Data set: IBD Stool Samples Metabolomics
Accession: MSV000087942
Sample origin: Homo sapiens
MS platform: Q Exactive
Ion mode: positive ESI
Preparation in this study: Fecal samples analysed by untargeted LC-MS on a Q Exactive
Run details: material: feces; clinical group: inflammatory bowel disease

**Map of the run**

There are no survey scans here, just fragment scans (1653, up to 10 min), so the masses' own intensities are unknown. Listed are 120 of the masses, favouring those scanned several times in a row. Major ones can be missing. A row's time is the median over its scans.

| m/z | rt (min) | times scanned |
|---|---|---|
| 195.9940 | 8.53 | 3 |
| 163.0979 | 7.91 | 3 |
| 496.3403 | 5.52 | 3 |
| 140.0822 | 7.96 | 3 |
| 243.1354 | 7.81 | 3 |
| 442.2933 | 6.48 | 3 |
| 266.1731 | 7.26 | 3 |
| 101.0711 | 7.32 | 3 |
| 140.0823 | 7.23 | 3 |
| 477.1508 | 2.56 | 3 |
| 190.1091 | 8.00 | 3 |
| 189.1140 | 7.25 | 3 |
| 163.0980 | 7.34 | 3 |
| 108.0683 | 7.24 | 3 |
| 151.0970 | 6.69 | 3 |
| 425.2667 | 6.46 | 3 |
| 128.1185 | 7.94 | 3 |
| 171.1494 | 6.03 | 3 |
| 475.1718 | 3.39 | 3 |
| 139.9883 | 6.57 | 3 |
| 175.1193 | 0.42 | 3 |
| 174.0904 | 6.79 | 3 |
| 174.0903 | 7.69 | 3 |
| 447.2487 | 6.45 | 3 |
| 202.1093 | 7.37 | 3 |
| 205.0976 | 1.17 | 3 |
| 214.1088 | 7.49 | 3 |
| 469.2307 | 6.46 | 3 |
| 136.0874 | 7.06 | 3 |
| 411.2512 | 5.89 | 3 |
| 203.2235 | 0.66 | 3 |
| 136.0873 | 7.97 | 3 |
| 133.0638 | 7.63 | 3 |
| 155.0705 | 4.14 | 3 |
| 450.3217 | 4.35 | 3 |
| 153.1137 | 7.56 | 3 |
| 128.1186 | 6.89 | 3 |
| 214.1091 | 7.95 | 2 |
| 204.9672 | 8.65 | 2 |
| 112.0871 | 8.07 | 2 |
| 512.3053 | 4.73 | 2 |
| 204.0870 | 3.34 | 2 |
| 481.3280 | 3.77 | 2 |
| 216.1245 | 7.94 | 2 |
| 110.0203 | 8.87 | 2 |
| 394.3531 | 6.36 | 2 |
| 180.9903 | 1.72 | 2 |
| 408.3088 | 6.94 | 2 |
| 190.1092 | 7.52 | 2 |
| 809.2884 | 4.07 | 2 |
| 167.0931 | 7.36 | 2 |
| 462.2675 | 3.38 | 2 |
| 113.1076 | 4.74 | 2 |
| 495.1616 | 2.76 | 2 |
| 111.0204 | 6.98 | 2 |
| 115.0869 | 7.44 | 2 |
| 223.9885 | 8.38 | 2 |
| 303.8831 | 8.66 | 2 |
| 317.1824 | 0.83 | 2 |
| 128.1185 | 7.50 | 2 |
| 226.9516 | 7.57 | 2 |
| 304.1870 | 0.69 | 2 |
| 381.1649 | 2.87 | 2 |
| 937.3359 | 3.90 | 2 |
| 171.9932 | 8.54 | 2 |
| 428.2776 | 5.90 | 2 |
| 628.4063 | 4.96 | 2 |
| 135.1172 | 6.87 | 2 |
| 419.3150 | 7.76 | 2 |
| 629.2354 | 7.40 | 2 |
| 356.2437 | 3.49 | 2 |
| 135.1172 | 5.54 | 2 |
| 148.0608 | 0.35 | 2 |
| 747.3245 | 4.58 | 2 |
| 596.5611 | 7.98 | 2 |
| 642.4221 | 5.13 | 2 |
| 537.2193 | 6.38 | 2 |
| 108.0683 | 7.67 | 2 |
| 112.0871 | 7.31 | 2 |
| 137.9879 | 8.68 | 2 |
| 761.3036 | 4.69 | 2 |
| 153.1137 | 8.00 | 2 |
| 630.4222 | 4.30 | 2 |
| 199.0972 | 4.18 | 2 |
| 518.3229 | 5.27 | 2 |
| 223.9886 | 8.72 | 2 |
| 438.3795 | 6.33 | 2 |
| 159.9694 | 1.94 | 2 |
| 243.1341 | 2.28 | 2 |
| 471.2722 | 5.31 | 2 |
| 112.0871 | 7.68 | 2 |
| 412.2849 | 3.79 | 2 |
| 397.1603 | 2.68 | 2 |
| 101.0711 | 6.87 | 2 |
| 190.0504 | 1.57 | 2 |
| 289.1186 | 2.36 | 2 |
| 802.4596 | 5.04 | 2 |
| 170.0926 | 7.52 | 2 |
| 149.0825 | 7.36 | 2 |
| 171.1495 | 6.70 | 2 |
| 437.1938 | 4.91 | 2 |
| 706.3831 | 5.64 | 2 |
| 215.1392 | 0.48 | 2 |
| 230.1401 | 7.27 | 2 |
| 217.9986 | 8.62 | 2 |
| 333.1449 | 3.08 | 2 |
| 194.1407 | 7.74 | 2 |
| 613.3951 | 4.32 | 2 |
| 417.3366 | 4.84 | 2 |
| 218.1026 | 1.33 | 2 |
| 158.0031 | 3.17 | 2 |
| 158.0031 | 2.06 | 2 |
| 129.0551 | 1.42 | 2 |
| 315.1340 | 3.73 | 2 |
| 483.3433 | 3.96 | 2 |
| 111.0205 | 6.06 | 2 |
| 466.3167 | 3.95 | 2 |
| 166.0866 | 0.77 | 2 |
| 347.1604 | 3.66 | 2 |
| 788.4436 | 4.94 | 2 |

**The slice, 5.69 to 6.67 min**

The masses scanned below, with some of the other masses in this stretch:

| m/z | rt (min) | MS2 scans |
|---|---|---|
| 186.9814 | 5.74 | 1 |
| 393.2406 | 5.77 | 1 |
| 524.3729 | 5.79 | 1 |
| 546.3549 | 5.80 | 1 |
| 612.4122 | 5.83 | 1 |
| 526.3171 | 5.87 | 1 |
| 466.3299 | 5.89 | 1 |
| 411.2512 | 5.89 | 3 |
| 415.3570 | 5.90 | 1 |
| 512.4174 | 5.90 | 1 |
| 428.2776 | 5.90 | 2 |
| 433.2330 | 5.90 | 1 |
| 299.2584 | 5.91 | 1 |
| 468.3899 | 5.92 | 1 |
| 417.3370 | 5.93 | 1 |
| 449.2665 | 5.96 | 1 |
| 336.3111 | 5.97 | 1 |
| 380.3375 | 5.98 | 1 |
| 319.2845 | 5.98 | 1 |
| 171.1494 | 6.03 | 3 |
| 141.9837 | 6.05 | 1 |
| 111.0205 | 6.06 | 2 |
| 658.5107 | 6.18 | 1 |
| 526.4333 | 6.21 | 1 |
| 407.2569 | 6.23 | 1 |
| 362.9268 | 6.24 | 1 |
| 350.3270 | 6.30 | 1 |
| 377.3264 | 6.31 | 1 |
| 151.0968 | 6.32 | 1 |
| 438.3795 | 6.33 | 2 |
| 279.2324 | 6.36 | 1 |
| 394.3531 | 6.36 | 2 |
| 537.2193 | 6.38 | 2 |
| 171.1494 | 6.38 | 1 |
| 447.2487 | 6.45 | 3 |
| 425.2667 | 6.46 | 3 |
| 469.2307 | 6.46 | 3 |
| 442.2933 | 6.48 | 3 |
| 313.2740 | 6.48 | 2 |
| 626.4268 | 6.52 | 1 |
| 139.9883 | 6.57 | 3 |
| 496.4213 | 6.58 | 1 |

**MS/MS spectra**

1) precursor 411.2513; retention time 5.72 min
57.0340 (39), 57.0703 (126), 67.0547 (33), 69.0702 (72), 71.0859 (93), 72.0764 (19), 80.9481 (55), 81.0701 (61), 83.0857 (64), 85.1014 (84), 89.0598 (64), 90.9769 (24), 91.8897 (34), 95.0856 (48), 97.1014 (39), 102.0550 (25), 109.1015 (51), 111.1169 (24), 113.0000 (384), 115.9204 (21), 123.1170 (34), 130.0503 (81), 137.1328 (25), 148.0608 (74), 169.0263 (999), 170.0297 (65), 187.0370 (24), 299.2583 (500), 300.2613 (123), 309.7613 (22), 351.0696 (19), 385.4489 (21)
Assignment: Likely formula C19H39O7P ([M+H]+, ion C19H40O7P+). Class: Glycerophospholipids.
Assigned peaks:
57.0703 = C4H9+
69.0702 = C5H9+
71.0859 = C5H11+
81.0701 = C6H9+
83.0857 = C6H11+
85.1014 = C6H13+
89.0598 = C4H9O2+
95.0856 = C7H11+
109.1015 = C8H13+
113.0000 = CH6O4P+
169.0263 = C4H10O5P+
299.2583 = C18H35O3+ (CH5O4P lost)

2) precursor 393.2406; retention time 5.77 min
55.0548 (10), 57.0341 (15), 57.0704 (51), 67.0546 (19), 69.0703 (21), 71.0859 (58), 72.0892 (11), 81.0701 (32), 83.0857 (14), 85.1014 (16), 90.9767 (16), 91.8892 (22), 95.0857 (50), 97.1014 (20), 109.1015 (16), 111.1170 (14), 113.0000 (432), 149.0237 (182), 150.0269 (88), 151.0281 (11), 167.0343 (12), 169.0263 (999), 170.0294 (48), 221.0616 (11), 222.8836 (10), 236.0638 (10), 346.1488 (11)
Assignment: Ion formula C24H34NaO3+; adduct and structure open. This ion alone may not settle the call.
Assigned peaks:
57.0704 = C4H9+
71.0859 = C5H11+
95.0857 = C7H11+
149.0237 = C8H5O3+
169.0263 = C9H6NaO2+

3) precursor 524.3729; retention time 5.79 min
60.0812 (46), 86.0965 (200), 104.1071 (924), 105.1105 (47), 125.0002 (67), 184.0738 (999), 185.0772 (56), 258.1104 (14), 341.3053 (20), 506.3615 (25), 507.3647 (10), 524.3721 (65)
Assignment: lysophosphatidylcholine; LPC 18:0; C26H54NO7P; [M+H]+.
Assigned peaks:
60.0812 = C3H10N+
86.0965 = C5H12N+
104.1071 = C5H14NO+
125.0002 = C2H6O4P+
184.0738 = C5H15NO4P+
524.3721 = C26H55NO7P+ precursor

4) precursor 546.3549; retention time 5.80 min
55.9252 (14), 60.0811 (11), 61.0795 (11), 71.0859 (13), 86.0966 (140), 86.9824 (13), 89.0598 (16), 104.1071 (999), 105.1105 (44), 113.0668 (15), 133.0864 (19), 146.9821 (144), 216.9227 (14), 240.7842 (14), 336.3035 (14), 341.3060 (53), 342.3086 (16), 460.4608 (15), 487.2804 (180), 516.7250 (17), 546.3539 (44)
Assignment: Comes out with scan 3, and together they fit one molecule, C26H54NO7P, as [M+H]+ there and [M+Na]+ here. Lipid LPC 18:0 (C26H54NO7P, [M+Na]+), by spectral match. Class: lysophosphatidylcholine.
Assigned peaks:
60.0811 = C3H10N+
71.0859 = C5H11+
86.0966 = C5H12N+
104.1071 = C5H14NO+
146.9821 = C2H5NaO4P+
341.3060 = C21H41O3+
487.2804 = C23H45NaO7P+ (C3H9N lost)
546.3539 = C26H54NNaO7P+ precursor

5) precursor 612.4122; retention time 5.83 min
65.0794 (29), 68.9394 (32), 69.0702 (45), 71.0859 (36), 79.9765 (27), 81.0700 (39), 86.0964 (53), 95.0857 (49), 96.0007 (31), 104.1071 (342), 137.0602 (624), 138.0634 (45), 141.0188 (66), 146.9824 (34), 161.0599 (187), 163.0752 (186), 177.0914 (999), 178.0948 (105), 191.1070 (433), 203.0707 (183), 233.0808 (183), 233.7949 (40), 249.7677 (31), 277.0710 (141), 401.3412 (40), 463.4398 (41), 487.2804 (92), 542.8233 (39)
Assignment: Ion formula C33H58NO9+; adduct and structure open. Class: Prenol lipids.
Assigned peaks:
69.0702 = C5H9+
95.0857 = C7H11+
137.0602 = C8H9O2+
141.0188 = C6H5O4+
161.0599 = C10H9O2+
163.0752 = C10H11O2+
177.0914 = C11H13O2+
191.1070 = C12H15O2+
203.0707 = C12H11O3+
233.0808 = C13H13O4+
277.0710 = C14H13O6+
401.3412 = C27H45O2+

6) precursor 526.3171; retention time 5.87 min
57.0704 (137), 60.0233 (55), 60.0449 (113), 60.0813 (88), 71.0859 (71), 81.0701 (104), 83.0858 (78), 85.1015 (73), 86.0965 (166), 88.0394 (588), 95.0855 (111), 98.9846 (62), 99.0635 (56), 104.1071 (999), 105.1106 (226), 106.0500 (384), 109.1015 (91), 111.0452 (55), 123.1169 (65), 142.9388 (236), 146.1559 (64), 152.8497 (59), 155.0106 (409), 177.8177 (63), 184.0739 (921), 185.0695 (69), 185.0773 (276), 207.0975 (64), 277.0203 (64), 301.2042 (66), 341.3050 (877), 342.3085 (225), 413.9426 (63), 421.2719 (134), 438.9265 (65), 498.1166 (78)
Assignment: A weak lead: LPS 18:0, C24H48NO9P, [M+H]+.
Assigned peaks:
57.0704 = C4H9+
60.0449 = C2H6NO+
60.0813 = C3H10N+
71.0859 = C5H11+
81.0701 = C6H9+
83.0858 = C6H11+
85.1015 = C6H13+
86.0965 = C5H12N+
88.0394 = C3H6NO2+
95.0855 = C7H11+
98.9846 = H4O4P+
104.1071 = C5H14NO+
106.0500 = C3H8NO3+
109.1015 = C8H13+
111.0452 = C6H7O2+
123.1169 = C9H15+
155.0106 = C3H8O5P+
184.0739 = C5H15NO4P+
341.3050 = C21H41O3+ (C3H8NO6P lost)
421.2719 = C21H42O6P+ (C3H7NO3 lost)

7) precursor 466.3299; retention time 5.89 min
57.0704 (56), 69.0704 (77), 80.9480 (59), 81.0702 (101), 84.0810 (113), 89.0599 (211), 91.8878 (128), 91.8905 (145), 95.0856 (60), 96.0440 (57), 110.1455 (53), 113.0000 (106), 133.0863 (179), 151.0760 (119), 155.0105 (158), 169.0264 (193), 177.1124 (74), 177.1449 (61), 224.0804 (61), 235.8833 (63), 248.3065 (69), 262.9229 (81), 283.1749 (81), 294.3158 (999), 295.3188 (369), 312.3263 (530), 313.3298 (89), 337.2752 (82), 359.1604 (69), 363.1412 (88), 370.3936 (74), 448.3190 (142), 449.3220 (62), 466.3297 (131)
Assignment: Likely formula C23H48NO6P ([M+H]+, ion C23H49NO6P+). Class: Glycerophospholipids.
Assigned peaks:
57.0704 = C4H9+
69.0704 = C5H9+
81.0702 = C6H9+
84.0810 = C5H10N+
95.0856 = C7H11+
96.0440 = C5H6NO+
113.0000 = CH6O4P+
151.0760 = C9H11O2+
155.0105 = C3H8O5P+
169.0264 = C4H10O5P+
294.3158 = C20H40N+ (C3H9O6P lost)
312.3263 = C20H42NO+ (C3H7O5P lost)
337.2752 = C21H37O3+
448.3190 = C23H47NO5P+ (H2O lost)
466.3297 = C23H49NO6P+ precursor

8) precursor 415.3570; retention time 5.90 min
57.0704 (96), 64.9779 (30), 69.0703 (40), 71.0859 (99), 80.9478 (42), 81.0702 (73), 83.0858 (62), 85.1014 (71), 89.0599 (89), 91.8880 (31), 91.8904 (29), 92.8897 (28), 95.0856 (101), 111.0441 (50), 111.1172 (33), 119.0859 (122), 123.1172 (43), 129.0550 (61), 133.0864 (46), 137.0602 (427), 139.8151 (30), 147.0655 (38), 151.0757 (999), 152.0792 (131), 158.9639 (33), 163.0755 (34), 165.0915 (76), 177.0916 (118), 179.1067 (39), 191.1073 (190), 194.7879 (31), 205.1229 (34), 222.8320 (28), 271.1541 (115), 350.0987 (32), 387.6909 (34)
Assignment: Ion formula probably C28H47O2+.
Chance of each structure for C28H46O2 [M+H]+:
CC(C)=CCCC(C)CCCC(C)CCCC1(C)CCc2cc(O)c(C)c(C)c2O1 (0.18)
CC(C)=CCCC(C)CCCC(C)CCCC1(C)CCc2c(C)c(O)cc(C)c2O1 (0.16)
not listed (0.66)
Assigned peaks:
57.0704 = C4H9+
69.0703 = C5H9+
71.0859 = C5H11+
81.0702 = C6H9+
83.0858 = C6H11+
85.1014 = C6H13+
95.0856 = C7H11+
111.0441 = C6H7O2+
119.0859 = C9H11+
123.1172 = C9H15+
137.0602 = C8H9O2+
151.0757 = C9H11O2+
165.0915 = C10H13O2+
177.0916 = C11H13O2+
191.1073 = C12H15O2+

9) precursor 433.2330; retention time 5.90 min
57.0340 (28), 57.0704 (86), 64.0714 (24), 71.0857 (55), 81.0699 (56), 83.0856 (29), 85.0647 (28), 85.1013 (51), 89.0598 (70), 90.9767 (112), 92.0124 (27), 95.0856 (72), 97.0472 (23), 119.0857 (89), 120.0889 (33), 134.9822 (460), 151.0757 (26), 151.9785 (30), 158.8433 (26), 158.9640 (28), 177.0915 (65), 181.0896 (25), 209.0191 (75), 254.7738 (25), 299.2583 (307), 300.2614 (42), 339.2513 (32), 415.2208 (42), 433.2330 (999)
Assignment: Elutes with scan 1, and together they fit one molecule, C19H39O7P, as [M+H]+ there and [M+Na]+ here. The ion is then C19H39NaO7P+.
Assigned peaks:
57.0340 = C3H5O+
57.0704 = C4H9+
71.0857 = C5H11+
81.0699 = C6H9+
83.0856 = C6H11+
85.0647 = C5H9O+
85.1013 = C6H13+
89.0598 = C4H9O2+
95.0856 = C7H11+
119.0857 = C9H11+
134.9822 = CH5NaO4P+
151.0757 = C9H11O2+
177.0915 = C11H13O2+
209.0191 = C4H11NaO6P+
299.2583 = C18H35O3+ (CH4NaO4P lost)
339.2513 = C18H36NaO4+ (CH3O3P lost)
433.2330 = C19H39NaO7P+ precursor

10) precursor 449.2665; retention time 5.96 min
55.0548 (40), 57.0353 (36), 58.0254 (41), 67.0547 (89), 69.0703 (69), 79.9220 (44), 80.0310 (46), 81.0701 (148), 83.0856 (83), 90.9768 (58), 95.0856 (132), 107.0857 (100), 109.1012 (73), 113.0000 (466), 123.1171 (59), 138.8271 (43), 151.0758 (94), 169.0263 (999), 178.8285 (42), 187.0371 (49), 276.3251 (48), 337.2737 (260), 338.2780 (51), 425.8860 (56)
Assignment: Tentatively CCCCCC=CCC=CCCCCCCCC(=O)OCC(O)COP(=O)(O)OC or a related isomer (C22H41O7P, [M+H]+).
Assigned peaks:
67.0547 = C5H7+
69.0703 = C5H9+
81.0701 = C6H9+
83.0856 = C6H11+
95.0856 = C7H11+
107.0857 = C8H11+
109.1012 = C8H13+
113.0000 = CH6O4P+
123.1171 = C9H15+
151.0758 = C9H11O2+
169.0263 = C4H10O5P+
187.0371 = C4H12O6P+
337.2737 = C21H37O3+ (CH5O4P lost)

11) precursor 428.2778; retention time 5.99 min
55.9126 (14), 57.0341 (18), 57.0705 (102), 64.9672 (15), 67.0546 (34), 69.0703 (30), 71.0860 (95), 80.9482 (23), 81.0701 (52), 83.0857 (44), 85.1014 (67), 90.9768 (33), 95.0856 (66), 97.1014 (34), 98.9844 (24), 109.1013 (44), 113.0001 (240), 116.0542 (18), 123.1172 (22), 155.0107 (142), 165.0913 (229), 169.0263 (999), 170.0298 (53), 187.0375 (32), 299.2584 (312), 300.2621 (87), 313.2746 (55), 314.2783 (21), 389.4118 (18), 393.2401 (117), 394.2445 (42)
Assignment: This mass peaks at the same time as that of scan 1, and together they fit one molecule, C19H39O7P, as [M+H]+ there and [M+NH4]+ here. So this ion is probably C19H43NO7P+.
Chance of each structure for C19H39O7P [M+NH4]+:
CCCCCCCCCCCCCCC(=O)OCC(O)COP(=O)(O)OC (in silico) (0.12)
CCC(C)CCCCCCCCCCC(=O)OCC(O)COP(=O)(O)OC (in silico) (0.04)
not listed (0.84)
Assigned peaks:
57.0705 = C4H9+
71.0860 = C5H11+
81.0701 = C6H9+
83.0857 = C6H11+
85.1014 = C6H13+
95.0856 = C7H11+
109.1013 = C8H13+
113.0001 = CH6O4P+
155.0107 = C3H8O5P+
165.0913 = C10H13O2+
169.0263 = C4H10O5P+
299.2584 = C18H35O3+
393.2401 = C19H38O6P+ (H2O + NH3 lost)

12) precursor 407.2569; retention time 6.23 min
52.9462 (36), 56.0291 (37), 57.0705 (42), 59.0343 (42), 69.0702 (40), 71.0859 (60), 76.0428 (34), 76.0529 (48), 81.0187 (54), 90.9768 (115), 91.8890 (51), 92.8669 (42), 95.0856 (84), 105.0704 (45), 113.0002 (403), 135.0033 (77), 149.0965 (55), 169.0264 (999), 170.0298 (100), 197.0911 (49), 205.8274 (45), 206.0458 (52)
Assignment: Likely formula C20H39O6P ([M+H]+, ion C20H40O6P+).
Chance of each structure:
CCCCCCCCCCCCCCCC(=O)OCC1COP(=O)(OC)O1 as [M+H]+ (in silico) (0.16)
CCCCCCCCCCCCCCCC(=O)OCC(O)COP(=O)(O)OC as [M+H-H2O]+ (0.09)
not listed (0.75)
Assigned peaks:
57.0705 = C4H9+
69.0702 = C5H9+
71.0859 = C5H11+
95.0856 = C7H11+
105.0704 = C8H9+
113.0002 = CH6O4P+
149.0965 = C10H13O+
169.0264 = C4H10O5P+

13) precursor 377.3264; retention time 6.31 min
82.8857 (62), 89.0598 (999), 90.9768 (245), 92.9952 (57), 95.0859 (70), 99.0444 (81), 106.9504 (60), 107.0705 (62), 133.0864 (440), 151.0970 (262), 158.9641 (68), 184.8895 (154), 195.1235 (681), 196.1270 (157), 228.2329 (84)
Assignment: Likely formula C21H44O5 ([M+H]+, ion C21H45O5+). Class: Organooxygen compounds.
Chance of each structure for C21H44O5 [M+H]+:
2-[2-[2-(2-tridecoxyethoxy)ethoxy]ethoxy]ethanol, CCCCCCCCCCCCCOCCOCCOCCOCCO (0.46)
2-[2-[2-[2-(11-methyldodecoxy)ethoxy]ethoxy]ethoxy]ethanol, CC(C)CCCCCCCCCCOCCOCCOCCOCCO (0.03)
not listed (0.51)
Assigned peaks:
95.0859 = C7H11+
99.0444 = C5H7O2+
107.0705 = C4H11O3+
151.0970 = C6H15O4+
195.1235 = C8H19O5+ (C13H26 lost)

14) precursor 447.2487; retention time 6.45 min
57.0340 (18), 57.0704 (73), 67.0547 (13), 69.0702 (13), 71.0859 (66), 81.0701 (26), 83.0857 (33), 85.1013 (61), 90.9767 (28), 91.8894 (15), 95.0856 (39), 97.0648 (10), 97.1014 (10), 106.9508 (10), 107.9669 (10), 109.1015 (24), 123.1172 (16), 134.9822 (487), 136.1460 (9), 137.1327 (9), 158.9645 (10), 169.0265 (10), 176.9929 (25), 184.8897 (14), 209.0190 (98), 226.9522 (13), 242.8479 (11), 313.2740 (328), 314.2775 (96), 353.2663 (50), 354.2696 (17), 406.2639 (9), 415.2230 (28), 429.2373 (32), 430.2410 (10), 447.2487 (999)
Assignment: Tentatively CCCCCCCCCCCCCCCC(=O)OCC(O)COP(=O)(O)OC or a related isomer (C20H41O7P, [M+Na]+). Class: Glycerophospholipids.
Assigned peaks:
57.0704 = C4H9+
71.0859 = C5H11+
81.0701 = C6H9+
83.0857 = C6H11+
85.1013 = C6H13+
95.0856 = C7H11+
109.1015 = C8H13+
134.9822 = CH5NaO4P+
176.9929 = C3H7NaO5P+
209.0190 = C4H11NaO6P+
313.2740 = C19H37O3+ (CH4NaO4P lost)
353.2663 = C19H38NaO4+ (CH3O3P lost)
415.2230 = C19H37NaO6P+ (CH4O lost)
429.2373 = C20H39NaO6P+ (H2O lost)
447.2487 = C20H41NaO7P+ precursor

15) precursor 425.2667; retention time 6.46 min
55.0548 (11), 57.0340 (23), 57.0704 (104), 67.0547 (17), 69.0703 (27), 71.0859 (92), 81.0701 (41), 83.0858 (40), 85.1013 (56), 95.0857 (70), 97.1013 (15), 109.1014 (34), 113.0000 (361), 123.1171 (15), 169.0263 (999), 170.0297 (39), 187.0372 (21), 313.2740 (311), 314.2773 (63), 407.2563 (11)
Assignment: Comes out with scan 14, and the two masses fit one molecule, C20H41O7P, as [M+Na]+ there and [M+H]+ here. Tentatively CCCCCCCCCCCCCCCC(=O)OCC(O)COP(=O)(O)OC or a related isomer (C20H41O7P, [M+H]+). Class: Glycerophospholipids.
Assigned peaks:
57.0704 = C4H9+
71.0859 = C5H11+
81.0701 = C6H9+
83.0858 = C6H11+
85.1013 = C6H13+
95.0857 = C7H11+
113.0000 = CH6O4P+
169.0263 = C4H10O5P+
313.2740 = C19H37O3+ (CH5O4P lost)

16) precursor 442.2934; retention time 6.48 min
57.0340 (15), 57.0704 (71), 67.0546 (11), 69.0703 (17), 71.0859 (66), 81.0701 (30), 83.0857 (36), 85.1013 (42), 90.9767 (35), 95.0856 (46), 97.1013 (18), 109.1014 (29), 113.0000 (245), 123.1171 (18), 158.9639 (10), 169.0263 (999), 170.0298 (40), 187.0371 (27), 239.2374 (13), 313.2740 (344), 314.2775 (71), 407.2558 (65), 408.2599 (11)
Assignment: Comes out with scan 14, and together they fit one molecule, C20H41O7P, as [M+Na]+ there and [M+NH4]+ here. Tentatively CCCCCCCCCCCCCCCC(=O)OCC(O)COP(=O)(O)OC or a related isomer (C20H41O7P, [M+NH4]+).
Assigned peaks:
57.0704 = C4H9+
71.0859 = C5H11+
85.1013 = C6H13+
95.0856 = C7H11+
113.0000 = CH6O4P+
169.0263 = C4H10O5P+
313.2740 = C19H37O3+
407.2558 = C20H40O6P+ (H2O + NH3 lost)

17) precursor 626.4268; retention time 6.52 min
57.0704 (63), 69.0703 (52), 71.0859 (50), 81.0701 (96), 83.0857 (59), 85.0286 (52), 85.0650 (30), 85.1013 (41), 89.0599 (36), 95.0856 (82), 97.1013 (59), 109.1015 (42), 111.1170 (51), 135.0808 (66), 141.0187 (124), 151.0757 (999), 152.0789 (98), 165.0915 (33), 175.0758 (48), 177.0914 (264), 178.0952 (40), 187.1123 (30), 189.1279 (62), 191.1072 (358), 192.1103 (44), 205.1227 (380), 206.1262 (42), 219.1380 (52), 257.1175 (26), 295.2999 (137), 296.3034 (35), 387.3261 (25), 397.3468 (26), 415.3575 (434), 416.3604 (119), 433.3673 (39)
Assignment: Likely formula C34H56O9 ([M+NH4]+, ion C34H60NO9+). Class: Prenol lipids.
Assigned peaks:
57.0704 = C4H9+
69.0703 = C5H9+
71.0859 = C5H11+
81.0701 = C6H9+
83.0857 = C6H11+
85.0286 = C4H5O2+
85.1013 = C6H13+
95.0856 = C7H11+
97.1013 = C7H13+
109.1015 = C8H13+
111.1170 = C8H15+
135.0808 = C9H11O+
141.0187 = C6H5O4+
151.0757 = C9H11O2+
175.0758 = C11H11O2+
177.0914 = C11H13O2+
189.1279 = C13H17O+
191.1072 = C12H15O2+
205.1227 = C13H17O2+
219.1380 = C14H19O2+
295.2999 = C20H39O+
415.3575 = C28H47O2+

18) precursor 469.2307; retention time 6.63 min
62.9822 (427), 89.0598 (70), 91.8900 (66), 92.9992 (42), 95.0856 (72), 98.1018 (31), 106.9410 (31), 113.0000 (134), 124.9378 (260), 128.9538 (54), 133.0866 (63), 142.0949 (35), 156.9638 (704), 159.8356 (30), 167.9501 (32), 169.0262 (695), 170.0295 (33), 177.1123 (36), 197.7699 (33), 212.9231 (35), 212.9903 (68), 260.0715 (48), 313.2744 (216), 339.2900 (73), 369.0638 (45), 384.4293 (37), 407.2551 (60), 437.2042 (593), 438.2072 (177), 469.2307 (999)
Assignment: Appears at about the same time as scan 14, and the two masses fit one molecule, C20H41O7P, as [M+Na]+ there and [M+2Na-H]+ here. From this scan alone: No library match. Formula: undetermined. Precursor loses CH4O to 437.2042. Small ions: 133.0866 C6H13O3+, 95.0856 C7H11+, 89.0598 C4H9O2+.

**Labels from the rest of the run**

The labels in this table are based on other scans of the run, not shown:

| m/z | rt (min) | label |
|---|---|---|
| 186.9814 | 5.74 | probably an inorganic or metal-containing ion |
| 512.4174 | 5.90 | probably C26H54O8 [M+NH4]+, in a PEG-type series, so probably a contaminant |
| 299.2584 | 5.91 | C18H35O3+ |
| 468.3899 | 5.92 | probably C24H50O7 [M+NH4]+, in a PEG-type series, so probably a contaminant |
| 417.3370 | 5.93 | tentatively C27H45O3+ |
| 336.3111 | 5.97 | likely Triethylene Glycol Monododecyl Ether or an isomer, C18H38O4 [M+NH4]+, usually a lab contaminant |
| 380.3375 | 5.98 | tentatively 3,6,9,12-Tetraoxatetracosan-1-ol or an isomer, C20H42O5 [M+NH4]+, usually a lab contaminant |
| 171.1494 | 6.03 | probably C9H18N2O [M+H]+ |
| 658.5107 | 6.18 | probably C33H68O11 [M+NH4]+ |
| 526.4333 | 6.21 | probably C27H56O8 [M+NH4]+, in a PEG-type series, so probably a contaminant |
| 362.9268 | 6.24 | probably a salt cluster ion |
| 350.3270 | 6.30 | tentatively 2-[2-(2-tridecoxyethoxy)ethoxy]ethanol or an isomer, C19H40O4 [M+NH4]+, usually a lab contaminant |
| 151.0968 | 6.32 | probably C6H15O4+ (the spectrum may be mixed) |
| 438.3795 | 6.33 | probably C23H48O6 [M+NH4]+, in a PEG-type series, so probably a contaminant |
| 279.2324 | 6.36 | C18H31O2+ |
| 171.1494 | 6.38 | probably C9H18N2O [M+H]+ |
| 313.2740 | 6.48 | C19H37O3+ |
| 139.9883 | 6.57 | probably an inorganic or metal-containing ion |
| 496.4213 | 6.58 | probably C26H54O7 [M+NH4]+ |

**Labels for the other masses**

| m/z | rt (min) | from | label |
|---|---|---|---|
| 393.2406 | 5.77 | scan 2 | probably C24H34NaO3+ |
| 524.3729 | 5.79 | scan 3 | LPC 18:0, C26H54NO7P [M+H]+ |
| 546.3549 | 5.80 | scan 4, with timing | probably [M+Na]+ of the molecule that gives 524.3729 (LPC 18:0) |
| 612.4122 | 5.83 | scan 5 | C33H58NO9+ |
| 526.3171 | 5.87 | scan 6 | tentatively LPS 18:0, C24H48NO9P [M+H]+ |
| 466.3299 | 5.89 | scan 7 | probably C23H48NO6P [M+H]+ |
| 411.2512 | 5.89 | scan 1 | probably C19H39O7P [M+H]+ |
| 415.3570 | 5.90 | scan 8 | tentatively C28H47O2+ |
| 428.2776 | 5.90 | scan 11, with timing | probably [M+NH4]+ of the molecule that gives 411.2512 (C19H39O7P) |
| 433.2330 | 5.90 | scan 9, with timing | probably [M+Na]+ of the molecule that gives 411.2512 (C19H39O7P) |
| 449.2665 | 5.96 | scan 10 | tentatively CCCCCC=CCC=CCCCCCCCC(=O)OCC(O)COP(=O)(O)OC or an isomer, C22H41O7P [M+H]+ |
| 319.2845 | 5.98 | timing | probably [M+H]+ of the molecule that gives 336.3111 (likely Triethylene Glycol Monododecyl Ether or an isomer), usually a lab contaminant |
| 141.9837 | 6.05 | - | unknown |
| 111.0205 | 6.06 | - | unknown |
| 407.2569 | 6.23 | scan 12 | probably C20H39O6P [M+H]+ |
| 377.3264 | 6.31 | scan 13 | probably C21H44O5 [M+H]+ |
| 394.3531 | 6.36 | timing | probably [M+NH4]+ of the molecule that gives 377.3264 (C21H44O5) |
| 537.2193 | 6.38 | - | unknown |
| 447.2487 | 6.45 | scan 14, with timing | probably [M+Na]+ of the molecule that gives 425.2667 (tentatively CCCCCCCCCCCCCCCC(=O)OCC(O)COP(=O)(O)OC or an isomer) |
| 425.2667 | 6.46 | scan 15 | tentatively CCCCCCCCCCCCCCCC(=O)OCC(O)COP(=O)(O)OC or an isomer, C20H41O7P [M+H]+ |
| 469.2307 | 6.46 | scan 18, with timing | probably [M+2Na-H]+ of the molecule that gives 425.2667 (tentatively CCCCCCCCCCCCCCCC(=O)OCC(O)COP(=O)(O)OC or an isomer) |
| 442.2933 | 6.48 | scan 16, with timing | probably [M+NH4]+ of the molecule that gives 425.2667 (tentatively CCCCCCCCCCCCCCCC(=O)OCC(O)COP(=O)(O)OC or an isomer) |
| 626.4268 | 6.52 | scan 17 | probably C34H56O9 [M+NH4]+ |

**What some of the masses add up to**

- At 5.79 min, 2 masses probably come from one molecule, LPC 18:0 (C26H54NO7P): 524.3729 [M+H]+ and 546.3549 [M+Na]+.
- At 5.89 min, 3 masses probably come from one molecule, C19H39O7P: 411.2512 [M+H]+, 433.2330 [M+Na]+ and 428.2776 [M+NH4]+.
- At 5.97 min, 2 masses probably come from one molecule, likely Triethylene Glycol Monododecyl Ether or an isomer (C18H38O4), usually a lab contaminant: 336.3111 [M+NH4]+ and 319.2845 [M+H]+.
- At 6.31 min, 2 masses probably come from one molecule, C21H44O5: 377.3264 [M+H]+ and 394.3531 [M+NH4]+.
- At 6.46 min, 4 masses probably come from one molecule, tentatively CCCCCCCCCCCCCCCC(=O)OCC(O)COP(=O)(O)OC or an isomer (C20H41O7P): 425.2667 [M+H]+, 447.2487 [M+Na]+, 442.2933 [M+NH4]+ and 469.2307 [M+2Na-H]+.